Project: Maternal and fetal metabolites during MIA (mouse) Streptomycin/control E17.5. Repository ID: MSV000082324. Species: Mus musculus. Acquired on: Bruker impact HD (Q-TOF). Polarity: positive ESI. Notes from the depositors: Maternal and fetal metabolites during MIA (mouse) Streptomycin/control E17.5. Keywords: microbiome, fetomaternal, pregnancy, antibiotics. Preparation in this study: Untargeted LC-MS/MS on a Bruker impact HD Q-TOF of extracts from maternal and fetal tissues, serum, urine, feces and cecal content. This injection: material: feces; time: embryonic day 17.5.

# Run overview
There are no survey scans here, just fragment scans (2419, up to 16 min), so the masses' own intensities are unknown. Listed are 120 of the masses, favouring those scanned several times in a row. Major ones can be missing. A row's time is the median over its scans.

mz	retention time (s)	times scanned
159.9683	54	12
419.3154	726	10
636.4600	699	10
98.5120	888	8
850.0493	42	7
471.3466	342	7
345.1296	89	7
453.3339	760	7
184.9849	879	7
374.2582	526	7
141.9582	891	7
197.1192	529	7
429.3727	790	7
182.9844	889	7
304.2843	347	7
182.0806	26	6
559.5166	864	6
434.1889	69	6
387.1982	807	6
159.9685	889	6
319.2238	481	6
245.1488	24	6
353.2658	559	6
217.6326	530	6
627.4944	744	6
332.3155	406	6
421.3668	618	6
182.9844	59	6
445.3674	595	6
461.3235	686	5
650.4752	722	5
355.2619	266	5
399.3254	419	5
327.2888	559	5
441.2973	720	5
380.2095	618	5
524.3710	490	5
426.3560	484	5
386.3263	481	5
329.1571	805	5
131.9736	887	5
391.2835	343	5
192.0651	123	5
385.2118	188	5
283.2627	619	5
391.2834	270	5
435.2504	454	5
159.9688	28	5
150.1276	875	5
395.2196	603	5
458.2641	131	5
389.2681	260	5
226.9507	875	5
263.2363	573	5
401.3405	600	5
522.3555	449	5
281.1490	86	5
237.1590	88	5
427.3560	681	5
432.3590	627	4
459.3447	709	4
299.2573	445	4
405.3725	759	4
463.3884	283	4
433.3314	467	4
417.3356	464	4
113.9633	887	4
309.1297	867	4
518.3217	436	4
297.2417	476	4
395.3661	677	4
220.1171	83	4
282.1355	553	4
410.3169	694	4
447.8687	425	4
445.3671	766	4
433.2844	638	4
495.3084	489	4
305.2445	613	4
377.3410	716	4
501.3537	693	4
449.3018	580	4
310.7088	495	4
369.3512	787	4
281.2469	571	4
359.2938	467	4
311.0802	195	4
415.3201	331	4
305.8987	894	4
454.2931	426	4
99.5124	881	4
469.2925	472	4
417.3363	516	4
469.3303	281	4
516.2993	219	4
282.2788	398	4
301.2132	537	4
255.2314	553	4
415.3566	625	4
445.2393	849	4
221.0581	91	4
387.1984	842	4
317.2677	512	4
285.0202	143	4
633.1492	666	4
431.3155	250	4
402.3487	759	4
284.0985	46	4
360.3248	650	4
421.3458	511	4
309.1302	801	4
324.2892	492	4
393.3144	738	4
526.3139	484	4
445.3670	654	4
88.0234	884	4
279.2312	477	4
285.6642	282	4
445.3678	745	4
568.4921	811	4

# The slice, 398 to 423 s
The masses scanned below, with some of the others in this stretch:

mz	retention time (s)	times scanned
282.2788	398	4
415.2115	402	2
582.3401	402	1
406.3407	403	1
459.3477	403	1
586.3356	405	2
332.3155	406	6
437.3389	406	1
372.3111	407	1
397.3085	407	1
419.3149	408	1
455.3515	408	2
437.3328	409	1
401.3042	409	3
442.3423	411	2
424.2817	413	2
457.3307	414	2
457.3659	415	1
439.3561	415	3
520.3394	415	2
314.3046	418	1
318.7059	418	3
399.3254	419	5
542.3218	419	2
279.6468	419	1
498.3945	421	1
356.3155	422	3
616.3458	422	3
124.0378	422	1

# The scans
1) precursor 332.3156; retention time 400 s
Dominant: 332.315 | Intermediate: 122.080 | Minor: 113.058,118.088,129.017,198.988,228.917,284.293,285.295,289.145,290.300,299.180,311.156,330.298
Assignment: Best ion formula, uncertain: C19H42NO3+.

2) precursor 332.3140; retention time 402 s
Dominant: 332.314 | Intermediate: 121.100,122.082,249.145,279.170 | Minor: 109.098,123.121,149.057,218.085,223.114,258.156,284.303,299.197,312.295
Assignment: Best ion formula, uncertain: C19H42NO3+. A better scan would help confirm this.

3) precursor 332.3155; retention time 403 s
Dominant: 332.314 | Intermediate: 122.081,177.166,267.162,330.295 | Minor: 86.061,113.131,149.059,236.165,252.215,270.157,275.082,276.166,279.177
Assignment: Best ion formula, uncertain: C19H42NO3+.

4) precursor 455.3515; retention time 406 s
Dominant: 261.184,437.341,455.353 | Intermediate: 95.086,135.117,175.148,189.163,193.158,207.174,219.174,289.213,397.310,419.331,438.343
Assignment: Composition C30H47O3+; not identified further. Estimated probability 1.00.
Peak formulas, by exact mass: 95.086: C7H11+ | 135.117: C10H15+ | 175.148: C13H19+ | 189.163: C14H21+ | 193.158: C13H21O+ | 207.174: C14H23O+ | 219.174: C15H23O+ | 261.184: C17H25O2+ | 397.310: C27H41O2+ loss of C3H6O | 419.331: C30H43O+ loss of 2 H2O | 437.341: C30H45O2+ loss of H2O | 455.353: C30H47O3+ precursor

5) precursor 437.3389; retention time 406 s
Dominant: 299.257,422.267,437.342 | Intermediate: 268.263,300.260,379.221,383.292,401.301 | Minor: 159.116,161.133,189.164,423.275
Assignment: Best ion formula, uncertain: C30H45O2+. A better scan would help confirm this. Much of the strong signal is not assigned to this ion.

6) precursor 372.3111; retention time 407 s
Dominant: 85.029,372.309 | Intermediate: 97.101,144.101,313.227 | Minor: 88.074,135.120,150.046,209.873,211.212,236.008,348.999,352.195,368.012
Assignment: Composition C21H42NO4+; not identified further. A better scan would help confirm this.

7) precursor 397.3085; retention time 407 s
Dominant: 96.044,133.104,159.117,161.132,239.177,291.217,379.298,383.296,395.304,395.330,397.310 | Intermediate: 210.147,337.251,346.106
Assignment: Best ion formula, uncertain: C27H41O2+. A better scan would help confirm this.

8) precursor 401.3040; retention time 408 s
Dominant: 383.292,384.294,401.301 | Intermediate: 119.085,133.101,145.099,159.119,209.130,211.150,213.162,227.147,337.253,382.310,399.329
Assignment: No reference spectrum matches. Tentative formulas, best first: C26H41O3+ 0.91. Assuming C26H41O3+: assigned ions: 383.292 C26H39O2+, 337.253 C24H33O+, 133.101 C10H13+, 119.085 C9H11+. Losses from the precursor: H2O to 383.292.

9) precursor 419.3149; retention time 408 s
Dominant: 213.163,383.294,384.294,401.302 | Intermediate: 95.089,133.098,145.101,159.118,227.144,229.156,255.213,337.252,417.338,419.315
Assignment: Composition C26H43O4+; not identified further. Estimated probability 1.00.
Peak formulas, by exact mass: 145.101: C11H13+ | 213.163: C16H21+ | 337.252: C24H33O+ | 383.294: C26H39O2+ loss of 2 H2O | 419.315: C26H43O4+ precursor

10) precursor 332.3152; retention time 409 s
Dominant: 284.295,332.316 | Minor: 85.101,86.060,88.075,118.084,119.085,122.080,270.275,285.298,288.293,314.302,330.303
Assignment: Best ion formula, uncertain: C19H42NO3+. A better scan would help confirm this.

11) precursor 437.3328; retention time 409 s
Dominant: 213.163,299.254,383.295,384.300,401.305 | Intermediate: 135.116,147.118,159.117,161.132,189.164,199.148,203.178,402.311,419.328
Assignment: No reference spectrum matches. No confident formula. Low-mass fragments fit 161.132 C12H17+, 159.117 C12H15+, 135.116 C10H15+.

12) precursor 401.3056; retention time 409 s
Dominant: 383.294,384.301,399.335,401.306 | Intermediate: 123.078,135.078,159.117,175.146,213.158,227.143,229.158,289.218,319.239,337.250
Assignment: Best ion formula, uncertain: C26H41O3+. Estimated probability 0.81.
Peak formulas, by exact mass: 159.117: C12H15+ | 227.143: C16H19O+ | 229.158: C16H21O+ | 383.294: C26H39O2+ loss of H2O | 384.301: C26H40O2+• | 401.306: C26H41O3+ precursor

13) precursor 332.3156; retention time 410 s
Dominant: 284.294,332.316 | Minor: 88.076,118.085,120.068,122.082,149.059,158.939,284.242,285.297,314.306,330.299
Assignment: Likely formula C19H41NO3 ([M+H]+, ion C19H42NO3+). Estimated probability 0.77.
Chance of each structure for C19H41NO3 [M+H]+: CCCCCCCCCCCCCCC[N+]([O-])(CCO)CCO (in silico) 20% | something else 80%
Peak formulas, by exact mass: 88.076: C4H10NO+ | 118.085: C5H12NO2+ | 122.082: C4H12NO3+ | 284.294: C18H38NO+ loss of CH4O2 | 332.316: C19H42NO3+ precursor

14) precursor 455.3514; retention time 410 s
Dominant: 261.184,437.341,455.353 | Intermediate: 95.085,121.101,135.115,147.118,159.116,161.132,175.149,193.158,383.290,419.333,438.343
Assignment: Likely formula C30H46O3 ([M+H]+, ion C30H47O3+). Estimated probability 0.73. Class: Prenol lipids.
Peak formulas, by exact mass: 95.085: C7H11+ | 121.101: C9H13+ | 159.116: C12H15+ | 161.132: C12H17+ | 193.158: C13H21O+ | 261.184: C17H25O2+ | 437.341: C30H45O2+ loss of H2O | 455.353: C30H47O3+ precursor

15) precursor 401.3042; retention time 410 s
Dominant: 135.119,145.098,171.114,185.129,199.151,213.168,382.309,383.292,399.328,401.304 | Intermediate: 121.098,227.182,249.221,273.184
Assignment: Composition C26H41O3+; not identified further. Much of the strong signal is not assigned to this ion.

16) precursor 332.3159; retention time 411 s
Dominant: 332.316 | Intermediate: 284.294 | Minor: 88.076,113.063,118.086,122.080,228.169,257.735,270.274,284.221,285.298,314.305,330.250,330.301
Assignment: Likely formula C19H41NO3 ([M+H]+, ion C19H42NO3+). Estimated probability 0.77.
Chance of each structure for C19H41NO3 [M+H]+: CCCCCCCCCCCCCCC[N+]([O-])(CCO)CCO (in silico) 20% | something else 80%
Peak formulas, by exact mass: 88.076: C4H10NO+ | 118.086: C5H12NO2+ | 284.294: C18H38NO+ loss of CH4O2 | 314.305: C19H40NO2+ loss of H2O | 332.316: C19H42NO3+ precursor

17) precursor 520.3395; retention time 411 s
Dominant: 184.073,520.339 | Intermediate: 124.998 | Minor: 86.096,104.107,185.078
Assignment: LPC 18:2, C26H50NO7P, [M+H]+; lysophosphatidylcholine by its class-specific fragments. The chain is known only by its carbons and double bonds.
Peak formulas, by exact mass: 184.073: C5H15NO4P+

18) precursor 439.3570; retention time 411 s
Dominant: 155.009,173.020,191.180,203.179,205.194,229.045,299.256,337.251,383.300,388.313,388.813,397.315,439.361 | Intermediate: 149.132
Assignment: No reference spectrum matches. No confident formula. Low-mass fragments fit 149.132 C11H17+.

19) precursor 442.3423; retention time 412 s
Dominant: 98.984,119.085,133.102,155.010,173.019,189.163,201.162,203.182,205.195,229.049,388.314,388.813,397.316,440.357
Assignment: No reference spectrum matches. No confident formula. Low-mass fragments fit 119.085 C9H11+.

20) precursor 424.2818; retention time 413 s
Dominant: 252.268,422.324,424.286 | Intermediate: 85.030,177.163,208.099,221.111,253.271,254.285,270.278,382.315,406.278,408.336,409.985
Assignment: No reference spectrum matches. No confident formula.

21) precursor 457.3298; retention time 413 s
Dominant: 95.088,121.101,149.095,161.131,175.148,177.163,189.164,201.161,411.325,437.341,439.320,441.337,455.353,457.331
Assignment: Composition C29H45O4+; not identified further. A better scan would help confirm this.

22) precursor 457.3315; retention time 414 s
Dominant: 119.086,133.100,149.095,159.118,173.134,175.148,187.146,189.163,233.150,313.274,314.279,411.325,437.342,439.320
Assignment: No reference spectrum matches. No confident formula. Losses from the precursor: H2O to 439.320, CH2O2 to 411.325.

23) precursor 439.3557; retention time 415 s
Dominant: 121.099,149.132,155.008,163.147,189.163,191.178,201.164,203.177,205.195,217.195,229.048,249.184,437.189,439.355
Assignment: Composition C30H47O2+; not identified further.

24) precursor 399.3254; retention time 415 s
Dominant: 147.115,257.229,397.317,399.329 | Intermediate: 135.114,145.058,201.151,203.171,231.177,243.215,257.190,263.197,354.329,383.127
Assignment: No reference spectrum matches. No confident formula.

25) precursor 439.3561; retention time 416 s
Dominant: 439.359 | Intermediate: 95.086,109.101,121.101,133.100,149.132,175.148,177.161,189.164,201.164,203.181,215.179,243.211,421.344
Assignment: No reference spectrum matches. No confident formula. Losses from the precursor: H2O to 421.344. Low-mass fragments fit 149.132 C11H17+, 133.100 C10H13+, 121.101 C9H13+, 109.101 C8H13+, 95.086 C7H11+.

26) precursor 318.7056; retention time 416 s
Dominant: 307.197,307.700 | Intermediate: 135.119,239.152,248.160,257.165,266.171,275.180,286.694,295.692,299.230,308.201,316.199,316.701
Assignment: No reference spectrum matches. No confident formula.

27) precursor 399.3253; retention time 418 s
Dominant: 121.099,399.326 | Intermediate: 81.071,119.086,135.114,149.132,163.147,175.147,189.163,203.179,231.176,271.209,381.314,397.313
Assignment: Best ion formula, uncertain: C27H43O2+.

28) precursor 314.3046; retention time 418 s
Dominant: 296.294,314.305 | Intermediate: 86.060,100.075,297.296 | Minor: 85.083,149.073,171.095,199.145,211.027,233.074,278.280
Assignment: Likely formula C19H39NO2 ([M+H]+, ion C19H40NO2+). A better scan would help confirm this. Estimated probability 0.71.
Peak formulas, by exact mass: 86.060: C4H8NO+ | 100.075: C5H10NO+ | 296.294: C19H38NO+ loss of H2O | 314.305: C19H40NO2+ precursor

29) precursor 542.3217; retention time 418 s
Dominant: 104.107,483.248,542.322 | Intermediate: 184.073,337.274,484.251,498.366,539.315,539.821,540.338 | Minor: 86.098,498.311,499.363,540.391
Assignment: Elutes with scan 17, and together they fit one molecule, C26H50NO7P, as [M+H]+ there and [M+Na]+ here. A weak lead: LPC 18:2, C26H50NO7P, [M+Na]+. Estimated probability 0.58.
Peak formulas, by exact mass: 104.107: C5H14NO+ | 337.274: C21H37O3+ | 483.248: C23H41NaO7P+ loss of C3H9N | 542.322: C26H50NNaO7P+ precursor

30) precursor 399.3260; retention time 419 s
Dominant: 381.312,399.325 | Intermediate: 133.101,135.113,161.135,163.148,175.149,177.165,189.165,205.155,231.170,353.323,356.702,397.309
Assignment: Composition C27H43O2+; not identified further. A better scan would help confirm this.

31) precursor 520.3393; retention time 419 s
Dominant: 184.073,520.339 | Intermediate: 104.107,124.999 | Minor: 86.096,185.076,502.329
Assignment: [M+H]+ of LPC 18:2, C26H50NO7P (rule-based lipid annotation). Double-bond position and branching are not determined.
Peak formulas, by exact mass: 104.107: C5H14NO+ | 124.999: C2H6O4P+ | 184.073: C5H15NO4P+ | 502.329: C26H49NO6P+ loss of H2O | 520.339: C26H51NO7P+ precursor

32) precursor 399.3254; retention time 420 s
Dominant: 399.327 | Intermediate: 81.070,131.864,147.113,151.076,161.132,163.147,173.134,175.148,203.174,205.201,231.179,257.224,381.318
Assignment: Composition C27H43O2+; not identified further.

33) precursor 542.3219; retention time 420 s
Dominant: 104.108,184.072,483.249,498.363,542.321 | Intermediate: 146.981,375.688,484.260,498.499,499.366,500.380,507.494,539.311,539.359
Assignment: Elutes with scan 17, and together they fit one molecule, C26H50NO7P, as [M+H]+ there and [M+Na]+ here. So this ion is probably C26H50NNaO7P+.

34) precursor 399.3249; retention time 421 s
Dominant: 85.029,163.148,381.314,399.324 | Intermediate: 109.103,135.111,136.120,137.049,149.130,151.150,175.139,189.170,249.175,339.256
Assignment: Composition C27H43O2+; not identified further.

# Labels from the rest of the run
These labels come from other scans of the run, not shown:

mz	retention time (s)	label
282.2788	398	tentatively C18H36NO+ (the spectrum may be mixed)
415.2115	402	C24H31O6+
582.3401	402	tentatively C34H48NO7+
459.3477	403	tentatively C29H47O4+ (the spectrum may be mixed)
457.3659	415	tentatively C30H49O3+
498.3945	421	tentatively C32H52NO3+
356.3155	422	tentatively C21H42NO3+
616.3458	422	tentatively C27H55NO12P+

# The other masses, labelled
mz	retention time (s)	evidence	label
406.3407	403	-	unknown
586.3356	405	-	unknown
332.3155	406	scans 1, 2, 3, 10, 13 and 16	probably C19H41NO3 [M+H]+
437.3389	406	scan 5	tentatively C30H45O2+ (the spectrum may be mixed)
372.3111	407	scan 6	probably C21H42NO4+
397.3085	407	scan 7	tentatively C27H41O2+
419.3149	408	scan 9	C26H43O4+
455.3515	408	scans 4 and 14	probably C30H46O3 [M+H]+
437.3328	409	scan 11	unknown
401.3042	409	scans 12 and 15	tentatively C26H41O3+
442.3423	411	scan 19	unknown
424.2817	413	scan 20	unknown
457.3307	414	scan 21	probably C29H45O4+
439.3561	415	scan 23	probably C30H47O2+
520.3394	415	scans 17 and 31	LPC 18:2, C26H50NO7P [M+H]+
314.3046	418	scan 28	probably C19H39NO2 [M+H]+
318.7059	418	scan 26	unknown
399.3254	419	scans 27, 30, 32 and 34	tentatively C27H43O2+
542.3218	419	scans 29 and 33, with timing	probably [M+Na]+ of the molecule that gives 520.3394 (LPC 18:2)
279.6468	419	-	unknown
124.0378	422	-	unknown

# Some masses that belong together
- At 415 s, 2 masses probably come from one molecule, LPC 18:2 (C26H50NO7P): 520.3394 [M+H]+ and 542.3218 [M+Na]+.